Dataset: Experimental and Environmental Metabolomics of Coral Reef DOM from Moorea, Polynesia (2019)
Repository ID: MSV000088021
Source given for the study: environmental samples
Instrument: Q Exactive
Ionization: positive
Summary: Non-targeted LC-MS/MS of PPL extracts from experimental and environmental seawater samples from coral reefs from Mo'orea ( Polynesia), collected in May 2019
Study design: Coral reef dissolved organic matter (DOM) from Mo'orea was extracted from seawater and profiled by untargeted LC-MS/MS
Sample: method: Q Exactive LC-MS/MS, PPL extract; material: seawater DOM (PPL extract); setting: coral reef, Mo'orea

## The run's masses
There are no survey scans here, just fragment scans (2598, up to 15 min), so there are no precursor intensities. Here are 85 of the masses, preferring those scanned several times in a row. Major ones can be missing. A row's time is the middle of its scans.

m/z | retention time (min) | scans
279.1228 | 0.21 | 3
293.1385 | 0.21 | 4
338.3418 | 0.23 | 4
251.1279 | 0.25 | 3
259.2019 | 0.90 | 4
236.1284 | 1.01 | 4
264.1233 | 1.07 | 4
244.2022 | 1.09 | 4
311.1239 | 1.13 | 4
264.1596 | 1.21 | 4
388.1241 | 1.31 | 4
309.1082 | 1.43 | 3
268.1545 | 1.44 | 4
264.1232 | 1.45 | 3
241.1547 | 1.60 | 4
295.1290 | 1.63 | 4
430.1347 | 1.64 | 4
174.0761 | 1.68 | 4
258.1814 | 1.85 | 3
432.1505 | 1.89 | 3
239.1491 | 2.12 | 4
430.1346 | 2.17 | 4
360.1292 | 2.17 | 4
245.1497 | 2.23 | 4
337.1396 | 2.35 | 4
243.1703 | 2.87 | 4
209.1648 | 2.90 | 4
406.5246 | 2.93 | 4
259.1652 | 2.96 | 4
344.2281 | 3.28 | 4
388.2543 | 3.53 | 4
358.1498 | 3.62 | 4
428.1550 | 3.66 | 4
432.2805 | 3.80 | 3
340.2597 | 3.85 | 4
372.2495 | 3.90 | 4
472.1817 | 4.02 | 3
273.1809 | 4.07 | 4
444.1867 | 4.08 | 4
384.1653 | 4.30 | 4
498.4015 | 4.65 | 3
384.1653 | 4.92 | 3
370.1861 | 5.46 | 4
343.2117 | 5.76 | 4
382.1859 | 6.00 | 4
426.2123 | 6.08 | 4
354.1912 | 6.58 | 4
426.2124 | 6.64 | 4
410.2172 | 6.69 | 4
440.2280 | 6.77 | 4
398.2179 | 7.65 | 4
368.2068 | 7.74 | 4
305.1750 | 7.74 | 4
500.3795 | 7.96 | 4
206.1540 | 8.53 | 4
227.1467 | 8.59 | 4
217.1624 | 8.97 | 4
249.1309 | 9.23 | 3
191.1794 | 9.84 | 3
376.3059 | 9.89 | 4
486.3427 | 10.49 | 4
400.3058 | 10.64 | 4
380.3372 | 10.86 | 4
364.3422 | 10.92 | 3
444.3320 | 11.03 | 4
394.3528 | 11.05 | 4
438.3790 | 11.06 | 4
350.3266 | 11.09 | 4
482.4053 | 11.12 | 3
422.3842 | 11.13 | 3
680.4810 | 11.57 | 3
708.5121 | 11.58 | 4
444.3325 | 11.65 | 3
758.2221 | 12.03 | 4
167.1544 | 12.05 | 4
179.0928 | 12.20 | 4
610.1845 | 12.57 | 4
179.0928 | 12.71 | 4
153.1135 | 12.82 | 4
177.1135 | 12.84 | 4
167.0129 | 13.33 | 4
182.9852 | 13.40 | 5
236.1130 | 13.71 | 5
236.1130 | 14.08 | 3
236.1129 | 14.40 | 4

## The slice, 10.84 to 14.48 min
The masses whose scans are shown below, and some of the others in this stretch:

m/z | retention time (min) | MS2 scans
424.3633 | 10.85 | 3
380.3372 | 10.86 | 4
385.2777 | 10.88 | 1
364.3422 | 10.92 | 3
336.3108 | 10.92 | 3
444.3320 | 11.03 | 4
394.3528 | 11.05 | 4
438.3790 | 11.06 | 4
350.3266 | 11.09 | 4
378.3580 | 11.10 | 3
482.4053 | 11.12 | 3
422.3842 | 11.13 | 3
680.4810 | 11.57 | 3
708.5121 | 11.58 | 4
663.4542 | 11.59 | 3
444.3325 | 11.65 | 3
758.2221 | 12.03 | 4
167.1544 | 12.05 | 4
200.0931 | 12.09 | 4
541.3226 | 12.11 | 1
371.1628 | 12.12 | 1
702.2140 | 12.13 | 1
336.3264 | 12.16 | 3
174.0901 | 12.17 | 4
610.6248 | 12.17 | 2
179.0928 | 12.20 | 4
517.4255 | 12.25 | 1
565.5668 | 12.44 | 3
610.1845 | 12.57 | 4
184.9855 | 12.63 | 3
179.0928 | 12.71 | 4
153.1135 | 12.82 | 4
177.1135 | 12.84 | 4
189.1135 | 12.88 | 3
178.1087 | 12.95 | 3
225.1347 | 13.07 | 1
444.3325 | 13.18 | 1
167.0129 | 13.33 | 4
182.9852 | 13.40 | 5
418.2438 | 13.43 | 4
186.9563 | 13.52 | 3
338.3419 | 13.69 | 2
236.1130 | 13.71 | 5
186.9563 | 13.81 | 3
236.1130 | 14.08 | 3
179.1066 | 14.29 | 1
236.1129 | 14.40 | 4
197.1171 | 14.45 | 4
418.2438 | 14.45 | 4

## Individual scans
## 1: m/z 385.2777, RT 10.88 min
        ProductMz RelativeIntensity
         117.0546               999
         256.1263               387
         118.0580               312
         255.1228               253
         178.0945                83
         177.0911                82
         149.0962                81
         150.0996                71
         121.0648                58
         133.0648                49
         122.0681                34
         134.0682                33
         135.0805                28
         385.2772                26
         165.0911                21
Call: C21H38NO5+; most likely C21H34O5 as [M+NH4]+. No structure assigned. The selected precursor is its M+1 isotope peak. (p = 0.86)

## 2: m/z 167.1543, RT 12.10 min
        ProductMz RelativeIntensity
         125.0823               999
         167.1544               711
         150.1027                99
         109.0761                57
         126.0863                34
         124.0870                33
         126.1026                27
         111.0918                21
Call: Low-mass fragments fit 109.0761 C6H9N2+. Formula: undetermined. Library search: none.

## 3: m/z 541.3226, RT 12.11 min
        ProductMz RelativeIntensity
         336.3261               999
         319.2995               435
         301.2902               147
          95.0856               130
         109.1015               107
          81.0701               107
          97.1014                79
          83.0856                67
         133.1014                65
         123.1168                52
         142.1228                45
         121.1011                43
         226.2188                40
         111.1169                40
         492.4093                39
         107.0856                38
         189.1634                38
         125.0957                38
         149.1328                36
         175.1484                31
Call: Tentative composition C25H49O12+. The call may need more than this one scan.

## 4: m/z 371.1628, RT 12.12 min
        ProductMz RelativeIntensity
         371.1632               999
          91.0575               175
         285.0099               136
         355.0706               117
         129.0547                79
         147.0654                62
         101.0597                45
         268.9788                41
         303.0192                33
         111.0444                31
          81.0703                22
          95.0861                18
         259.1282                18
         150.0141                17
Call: Likely siloxane background ion. (p = 0.95)

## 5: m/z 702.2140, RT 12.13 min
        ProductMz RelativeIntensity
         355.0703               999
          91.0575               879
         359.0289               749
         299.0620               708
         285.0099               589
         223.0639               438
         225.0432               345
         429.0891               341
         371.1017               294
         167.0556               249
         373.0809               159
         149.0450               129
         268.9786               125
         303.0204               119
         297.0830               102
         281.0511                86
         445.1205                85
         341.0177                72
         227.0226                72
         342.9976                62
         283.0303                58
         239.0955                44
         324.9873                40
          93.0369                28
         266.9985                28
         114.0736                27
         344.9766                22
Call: Likely siloxane background ion. (p = 0.95)

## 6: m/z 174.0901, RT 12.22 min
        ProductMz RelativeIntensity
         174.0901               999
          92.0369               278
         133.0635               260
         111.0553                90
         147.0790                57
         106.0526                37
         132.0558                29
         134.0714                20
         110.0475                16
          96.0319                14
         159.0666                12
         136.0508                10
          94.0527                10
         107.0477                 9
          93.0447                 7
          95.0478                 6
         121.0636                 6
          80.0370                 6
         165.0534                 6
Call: Precursor loses HCN to 147.0790. Low-mass fragments fit 134.0714 C7H8N3+, 132.0558 C7H6N3+. Formula: undetermined. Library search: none.

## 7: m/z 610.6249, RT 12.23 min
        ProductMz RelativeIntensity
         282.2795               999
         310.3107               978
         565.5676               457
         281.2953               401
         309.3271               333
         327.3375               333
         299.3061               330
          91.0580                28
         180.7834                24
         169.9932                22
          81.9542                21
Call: Precursor loses C2H7N to 565.5676. Candidate ion formulas, none certain: C38H80N3O2+ 0.86. If right, neutral C38H79N3O2, [M+H]+. If C38H80N3O2+: fragments: 565.5676 C36H73N2O2+, 327.3375 C20H43N2O+, 310.3107 C20H40NO+, 309.3271 C20H41N2+, 299.3061 C18H39N2O+, 282.2795 C18H36NO+, 281.2953 C18H37N2+. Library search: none.

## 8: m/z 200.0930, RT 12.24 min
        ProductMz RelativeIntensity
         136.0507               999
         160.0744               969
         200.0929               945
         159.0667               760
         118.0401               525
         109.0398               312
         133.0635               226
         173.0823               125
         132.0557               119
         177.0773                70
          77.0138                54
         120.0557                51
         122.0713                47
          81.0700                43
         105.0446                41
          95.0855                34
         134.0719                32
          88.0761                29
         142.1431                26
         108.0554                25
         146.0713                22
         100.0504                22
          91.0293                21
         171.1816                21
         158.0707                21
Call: The ion is C10H10N5+. (p = 0.93).
Fragment ions:
  200.0929 C10H10N5+ (precursor)
  173.0823 C9H9N4+ (loss of HCN)
  160.0744 C8H8N4+•
  159.0667 C8H7N4+ (loss of C2H3N)
  133.0635 C7H7N3+•
  132.0557 C7H6N3+ (loss of C3H4N2)
  122.0713 C6H8N3+ (loss of C4H2N2)
  120.0557 C6H6N3+ (loss of C4H4N2)
  118.0401 C6H4N3+ (loss of C4H6N2)
  105.0446 C6H5N2+ (loss of C4H5N3)
  77.0138 C4HN2+

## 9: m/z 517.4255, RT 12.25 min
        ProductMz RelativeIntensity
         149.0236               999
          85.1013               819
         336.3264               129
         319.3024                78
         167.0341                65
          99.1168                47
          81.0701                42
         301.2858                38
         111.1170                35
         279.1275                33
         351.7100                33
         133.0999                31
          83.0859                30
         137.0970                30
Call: Tentative composition C33H57O4+. (p = 0.62). Likely class: Benzene and substituted derivatives.
Fragment ions:
  167.0341 C8H7O4+
  149.0236 C8H5O3+
  99.1168 C7H15+
  85.1013 C6H13+
  81.0701 C6H9+

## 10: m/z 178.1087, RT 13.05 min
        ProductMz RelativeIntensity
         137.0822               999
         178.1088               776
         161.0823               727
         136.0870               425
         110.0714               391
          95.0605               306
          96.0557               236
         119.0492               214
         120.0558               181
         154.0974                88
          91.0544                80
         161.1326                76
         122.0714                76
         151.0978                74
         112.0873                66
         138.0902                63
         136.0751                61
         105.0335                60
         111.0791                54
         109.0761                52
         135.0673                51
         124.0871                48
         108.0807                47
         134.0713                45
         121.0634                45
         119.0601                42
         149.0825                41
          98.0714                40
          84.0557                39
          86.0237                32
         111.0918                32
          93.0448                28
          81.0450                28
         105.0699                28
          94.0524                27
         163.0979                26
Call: The ion is C8H12N5+. (p = 1.00).
Fragment ions:
  178.1088 C8H12N5+ (precursor)
  161.0823 C8H9N4+ (loss of NH3)
  151.0978 C7H11N4+ (loss of HCN)
  149.0825 C7H9N4+ (loss of CH3N)
  137.0822 C6H9N4+ (loss of C2H3N)
  136.0870 C7H10N3+ (loss of CH2N2)
  135.0673 C6H7N4+ (loss of C2H5N)
  134.0713 C7H8N3+ (loss of CH4N2)
  124.0871 C6H10N3+ (loss of C2H2N2)
  122.0714 C6H8N3+ (loss of C2H4N2)
  120.0558 C6H6N3+ (loss of C2H6N2)
  119.0601 C7H7N2+ (loss of CH5N3)
  112.0873 C5H10N3+ (loss of C3H2N2)
  110.0714 C5H8N3+ (loss of C3H4N2)
  109.0761 C6H9N2+ (loss of C2H3N3)
  98.0714 C4H8N3+ (loss of C4H4N2)
  96.0557 C4H6N3+ (loss of C4H6N2)
  95.0605 C5H7N2+ (loss of C3H5N3)

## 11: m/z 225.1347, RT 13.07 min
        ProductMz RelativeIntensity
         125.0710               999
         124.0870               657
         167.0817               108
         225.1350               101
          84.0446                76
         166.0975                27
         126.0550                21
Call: The ion is C10H17N4O2+. This ion alone may not settle the call. (p = 0.95).
Fragment ions:
  225.1350 C10H17N4O2+ (precursor)
  167.0817 C8H11N2O2+ (loss of C2H6N2)
  125.0710 C6H9N2O+
  124.0870 C6H10N3+
  84.0446 C4H6NO+

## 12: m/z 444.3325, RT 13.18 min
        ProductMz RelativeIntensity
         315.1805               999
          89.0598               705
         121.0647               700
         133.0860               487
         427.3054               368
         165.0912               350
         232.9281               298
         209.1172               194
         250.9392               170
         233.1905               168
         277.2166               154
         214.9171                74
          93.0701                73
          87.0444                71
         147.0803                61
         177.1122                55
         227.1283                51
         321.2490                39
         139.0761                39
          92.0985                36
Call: C24H46NO6+; most likely C24H42O6 as [M+NH4]+. No structure assigned. (p = 1.00). Likely class: Benzene and substituted derivatives.
Fragment ions:
  427.3054 C24H43O6+ (loss of NH3)
  315.1805 C16H27O6+
  233.1905 C16H25O+
  227.1283 C12H19O4+
  209.1172 C12H17O3+
  165.0912 C10H13O2+
  147.0803 C10H11O+
  121.0647 C8H9O+
  93.0701 C7H9+
  87.0444 C4H7O2+
Chance of each structure for C24H42O6 [M+NH4]+:
  0.47 CC(C)(C)CC(C)(C)c1ccc(OCCOCCOCCOCCOCCO)cc1
  0.53 something else

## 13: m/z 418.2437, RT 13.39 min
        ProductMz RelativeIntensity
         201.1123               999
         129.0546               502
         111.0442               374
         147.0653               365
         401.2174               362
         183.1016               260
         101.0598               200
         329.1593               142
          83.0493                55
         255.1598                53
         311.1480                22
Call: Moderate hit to (AA-BD)2 cylic, C1CCOC(=O)CCCCC(=O)OCCCCOC(=O)CCCCC(=O)OC1; C20H32O8 as [M+NH4]+. The formula is firmer than the structure.
Fragment ions:
  401.2174 C20H33O8+ (loss of NH3)
  255.1598 C14H23O4+
  201.1123 C10H17O4+
  183.1016 C10H15O3+
  147.0653 C6H11O4+
  129.0546 C6H9O3+
  111.0442 C6H7O2+
  101.0598 C5H9O2+
  83.0493 C5H7O+

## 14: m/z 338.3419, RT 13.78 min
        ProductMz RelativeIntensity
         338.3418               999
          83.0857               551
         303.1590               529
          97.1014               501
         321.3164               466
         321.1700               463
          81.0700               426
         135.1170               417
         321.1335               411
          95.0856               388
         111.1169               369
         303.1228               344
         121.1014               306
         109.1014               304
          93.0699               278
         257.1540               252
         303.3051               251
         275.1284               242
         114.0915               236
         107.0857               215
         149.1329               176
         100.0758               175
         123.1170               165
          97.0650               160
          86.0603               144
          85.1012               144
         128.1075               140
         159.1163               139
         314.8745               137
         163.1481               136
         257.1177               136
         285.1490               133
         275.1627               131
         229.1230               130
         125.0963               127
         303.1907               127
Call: The ion is C22H44NO+. (p = 0.99).
Fragment ions:
  338.3418 C22H44NO+ (precursor)
  321.3164 C22H41O+ (loss of NH3)
  303.3051 C22H39+ (loss of H2O + NH3)
  163.1481 C12H19+
  149.1329 C11H17+
  135.1170 C10H15+
  128.1075 C7H14NO+
  125.0963 C8H13O+
  123.1170 C9H15+
  121.1014 C9H13+
  114.0915 C6H12NO+
  111.1169 C8H15+
  109.1014 C8H13+
  107.0857 C8H11+
  100.0758 C5H10NO+
  97.1014 C7H13+
  97.0650 C6H9O+
  95.0856 C7H11+
  93.0699 C7H9+
  86.0603 C4H8NO+
  85.1012 C6H13+
  83.0857 C6H11+
  81.0700 C6H9+

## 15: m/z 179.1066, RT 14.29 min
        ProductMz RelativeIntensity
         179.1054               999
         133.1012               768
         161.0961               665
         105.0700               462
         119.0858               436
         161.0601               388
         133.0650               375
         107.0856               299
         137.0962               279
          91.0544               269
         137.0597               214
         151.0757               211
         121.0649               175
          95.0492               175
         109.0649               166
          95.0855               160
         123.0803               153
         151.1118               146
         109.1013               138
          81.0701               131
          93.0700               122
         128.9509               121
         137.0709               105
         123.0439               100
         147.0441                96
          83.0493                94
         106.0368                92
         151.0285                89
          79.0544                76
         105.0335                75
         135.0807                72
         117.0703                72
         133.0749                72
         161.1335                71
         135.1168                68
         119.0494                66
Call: The ion is C11H15O2+. (p = 1.00).
Fragment ions:
  179.1054 C11H15O2+ (precursor)
  161.0961 C11H13O+ (loss of H2O)
  151.1118 C10H15O+ (loss of CO)
  151.0757 C9H11O2+ (loss of C2H4)
  137.0962 C9H13O+ (loss of C2H2O)
  137.0597 C8H9O2+ (loss of C3H6)
  135.1168 C10H15+ (loss of CO2)
  135.0807 C9H11O+ (loss of C2H4O)
  133.1012 C10H13+ (loss of CH2O2)
  133.0650 C9H9O+ (loss of C2H6O)
  123.0803 C8H11O+ (loss of C3H4O)
  123.0439 C7H7O2+ (loss of C4H8)
  121.0649 C8H9O+ (loss of C3H6O)
  119.0858 C9H11+ (loss of C2H4O2)
  119.0494 C8H7O+ (loss of C3H8O)
  117.0703 C9H9+ (loss of C2H6O2)
  109.1013 C8H13+ (loss of C3H2O2)
  109.0649 C7H9O+ (loss of C4H6O)
  107.0856 C8H11+ (loss of C3H4O2)
  105.0700 C8H9+ (loss of C3H6O2)
  105.0335 C7H5O+ (loss of C4H10O)
  95.0855 C7H11+ (loss of C4H4O2)
  95.0492 C6H7O+ (loss of C5H8O)
  93.0700 C7H9+ (loss of C4H6O2)
  91.0544 C7H7+ (loss of C4H8O2)
  83.0493 C5H7O+ (loss of C6H8O)
  81.0701 C6H9+ (loss of C5H6O2)
  79.0544 C6H7+

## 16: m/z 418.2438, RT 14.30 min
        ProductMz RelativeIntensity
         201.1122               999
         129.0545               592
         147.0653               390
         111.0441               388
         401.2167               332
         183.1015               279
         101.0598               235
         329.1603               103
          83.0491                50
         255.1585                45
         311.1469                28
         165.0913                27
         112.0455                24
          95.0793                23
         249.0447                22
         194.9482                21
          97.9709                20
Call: [M+NH4]+ of C20H32O8. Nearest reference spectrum (AA-BD)2 cylic, O=C1CCCCC(=O)OCCCCOC(=O)CCCCC(=O)OCCCCO1; the fit is partial, so an isomer is as likely.
Fragment ions:
  401.2167 C20H33O8+ (loss of NH3)
  255.1585 C14H23O4+
  201.1122 C10H17O4+
  183.1015 C10H15O3+
  147.0653 C6H11O4+
  129.0545 C6H9O3+
  111.0441 C6H7O2+
  101.0598 C5H9O2+
  83.0491 C5H7O+

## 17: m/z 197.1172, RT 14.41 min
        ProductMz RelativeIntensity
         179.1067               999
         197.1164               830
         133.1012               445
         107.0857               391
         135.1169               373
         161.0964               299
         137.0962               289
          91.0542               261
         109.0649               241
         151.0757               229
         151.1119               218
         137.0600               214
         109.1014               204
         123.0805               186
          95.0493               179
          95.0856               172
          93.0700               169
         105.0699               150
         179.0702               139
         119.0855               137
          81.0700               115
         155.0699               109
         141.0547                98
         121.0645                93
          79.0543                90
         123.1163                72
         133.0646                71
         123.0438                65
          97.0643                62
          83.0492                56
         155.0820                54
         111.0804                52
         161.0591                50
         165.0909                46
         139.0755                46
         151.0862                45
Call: Formula C11H16O3, ion [M+H]+. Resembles Loliolide (CC1(C)CC(O)CC2(C)OC(=O)C=C12) but not peak for peak; possibly an isomer.
Fragment ions:
  197.1164 C11H17O3+ (precursor)
  179.1067 C11H15O2+ (loss of H2O)
  161.0964 C11H13O+ (loss of 2 H2O)
  151.1119 C10H15O+ (loss of CH2O2)
  151.0757 C9H11O2+ (loss of C2H6O)
  137.0962 C9H13O+ (loss of C2H4O2)
  137.0600 C8H9O2+ (loss of C3H8O)
  135.1169 C10H15+ (loss of CH2O3)
  133.1012 C10H13+ (loss of CH2O2 + H2O)
  123.1163 C9H15+ (loss of C2H2O3)
  123.0805 C8H11O+ (loss of C3H6O2)
  123.0438 C7H7O2+ (loss of C4H10O)
  121.0645 C8H9O+ (loss of C3H8O2)
  119.0855 C9H11+ (loss of C2H6O3)
  109.1014 C8H13+ (loss of C3H4O3)
  109.0649 C7H9O+ (loss of C4H8O2)
  107.0857 C8H11+ (loss of C3H6O3)
  105.0699 C8H9+ (loss of C3H8O3)
  95.0856 C7H11+
  95.0493 C6H7O+
  93.0700 C7H9+
  91.0542 C7H7+
  83.0492 C5H7O+
  81.0700 C6H9+
  79.0543 C6H7+

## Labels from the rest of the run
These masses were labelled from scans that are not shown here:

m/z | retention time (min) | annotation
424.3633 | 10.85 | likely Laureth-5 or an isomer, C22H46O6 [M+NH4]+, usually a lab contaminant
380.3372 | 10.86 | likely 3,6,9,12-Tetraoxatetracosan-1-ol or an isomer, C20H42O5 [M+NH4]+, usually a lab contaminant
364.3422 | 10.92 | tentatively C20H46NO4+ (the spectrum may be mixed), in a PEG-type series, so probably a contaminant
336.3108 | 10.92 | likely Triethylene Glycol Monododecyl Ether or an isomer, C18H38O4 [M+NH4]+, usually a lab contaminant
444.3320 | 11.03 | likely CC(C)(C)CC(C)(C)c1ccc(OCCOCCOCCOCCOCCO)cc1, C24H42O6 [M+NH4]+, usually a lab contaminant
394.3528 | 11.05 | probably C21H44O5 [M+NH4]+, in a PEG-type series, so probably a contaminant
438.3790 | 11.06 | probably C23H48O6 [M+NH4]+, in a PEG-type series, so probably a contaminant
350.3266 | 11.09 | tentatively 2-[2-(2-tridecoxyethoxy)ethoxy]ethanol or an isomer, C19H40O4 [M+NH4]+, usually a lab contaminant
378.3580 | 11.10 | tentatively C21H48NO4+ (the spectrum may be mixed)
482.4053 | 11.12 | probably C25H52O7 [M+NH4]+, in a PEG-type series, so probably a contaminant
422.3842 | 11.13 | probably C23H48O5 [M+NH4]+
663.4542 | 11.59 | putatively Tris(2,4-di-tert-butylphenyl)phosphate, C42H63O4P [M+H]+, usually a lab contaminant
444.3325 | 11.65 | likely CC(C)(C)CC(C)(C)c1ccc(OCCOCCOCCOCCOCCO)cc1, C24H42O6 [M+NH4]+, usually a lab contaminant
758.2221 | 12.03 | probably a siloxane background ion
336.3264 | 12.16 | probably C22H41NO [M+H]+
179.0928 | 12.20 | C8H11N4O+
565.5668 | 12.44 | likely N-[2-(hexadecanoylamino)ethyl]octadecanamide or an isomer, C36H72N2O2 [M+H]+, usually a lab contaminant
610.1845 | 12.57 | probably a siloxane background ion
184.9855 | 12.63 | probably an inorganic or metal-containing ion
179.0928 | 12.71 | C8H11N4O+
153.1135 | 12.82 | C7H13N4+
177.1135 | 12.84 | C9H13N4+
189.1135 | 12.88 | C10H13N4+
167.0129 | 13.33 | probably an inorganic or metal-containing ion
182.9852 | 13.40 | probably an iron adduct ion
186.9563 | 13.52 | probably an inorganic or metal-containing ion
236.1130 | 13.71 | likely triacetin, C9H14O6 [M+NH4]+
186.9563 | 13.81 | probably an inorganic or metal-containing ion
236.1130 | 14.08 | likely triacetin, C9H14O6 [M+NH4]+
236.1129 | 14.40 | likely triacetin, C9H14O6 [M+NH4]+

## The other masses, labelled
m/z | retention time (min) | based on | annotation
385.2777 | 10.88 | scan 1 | perhaps an isotope peak of C21H38NO5+
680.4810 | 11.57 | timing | probably [M+NH4]+ of the molecule that gives 663.4542 (putatively Tris(2,4-di-tert-butylphenyl)phosphate), usually a lab contaminant
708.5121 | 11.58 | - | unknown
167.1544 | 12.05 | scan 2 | unknown
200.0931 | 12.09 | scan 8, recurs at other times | C10H10N5+ (perhaps background, or a peak's tail)
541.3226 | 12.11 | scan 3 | tentatively C25H49O12+
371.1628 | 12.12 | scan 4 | probably a siloxane background ion
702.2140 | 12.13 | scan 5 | probably a siloxane background ion
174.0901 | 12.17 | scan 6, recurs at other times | unknown (perhaps background, or a peak's tail)
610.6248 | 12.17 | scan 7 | unknown
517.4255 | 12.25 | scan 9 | tentatively C33H57O4+
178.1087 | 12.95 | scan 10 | C8H12N5+
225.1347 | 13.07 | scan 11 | probably C10H17N4O2+
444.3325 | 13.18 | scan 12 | probably C24H42O6 [M+NH4]+
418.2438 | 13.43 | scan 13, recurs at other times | tentatively (AA-BD)2 cylic or an isomer, C20H32O8 [M+NH4]+, usually a lab contaminant (perhaps background, or a peak's tail)
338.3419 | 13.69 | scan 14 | C22H44NO+
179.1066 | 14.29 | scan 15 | C11H15O2+
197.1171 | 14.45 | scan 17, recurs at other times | tentatively Loliolide or an isomer, C11H16O3 [M+H]+ (perhaps background, or a peak's tail)
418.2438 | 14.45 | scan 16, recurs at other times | tentatively (AA-BD)2 cylic or an isomer, C20H32O8 [M+NH4]+, usually a lab contaminant (perhaps background, or a peak's tail)

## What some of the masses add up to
- At 11.59 min, 2 masses probably come from one molecule, putatively Tris(2,4-di-tert-butylphenyl)phosphate (C42H63O4P), usually a lab contaminant: 663.4542 [M+H]+ and 680.4810 [M+NH4]+.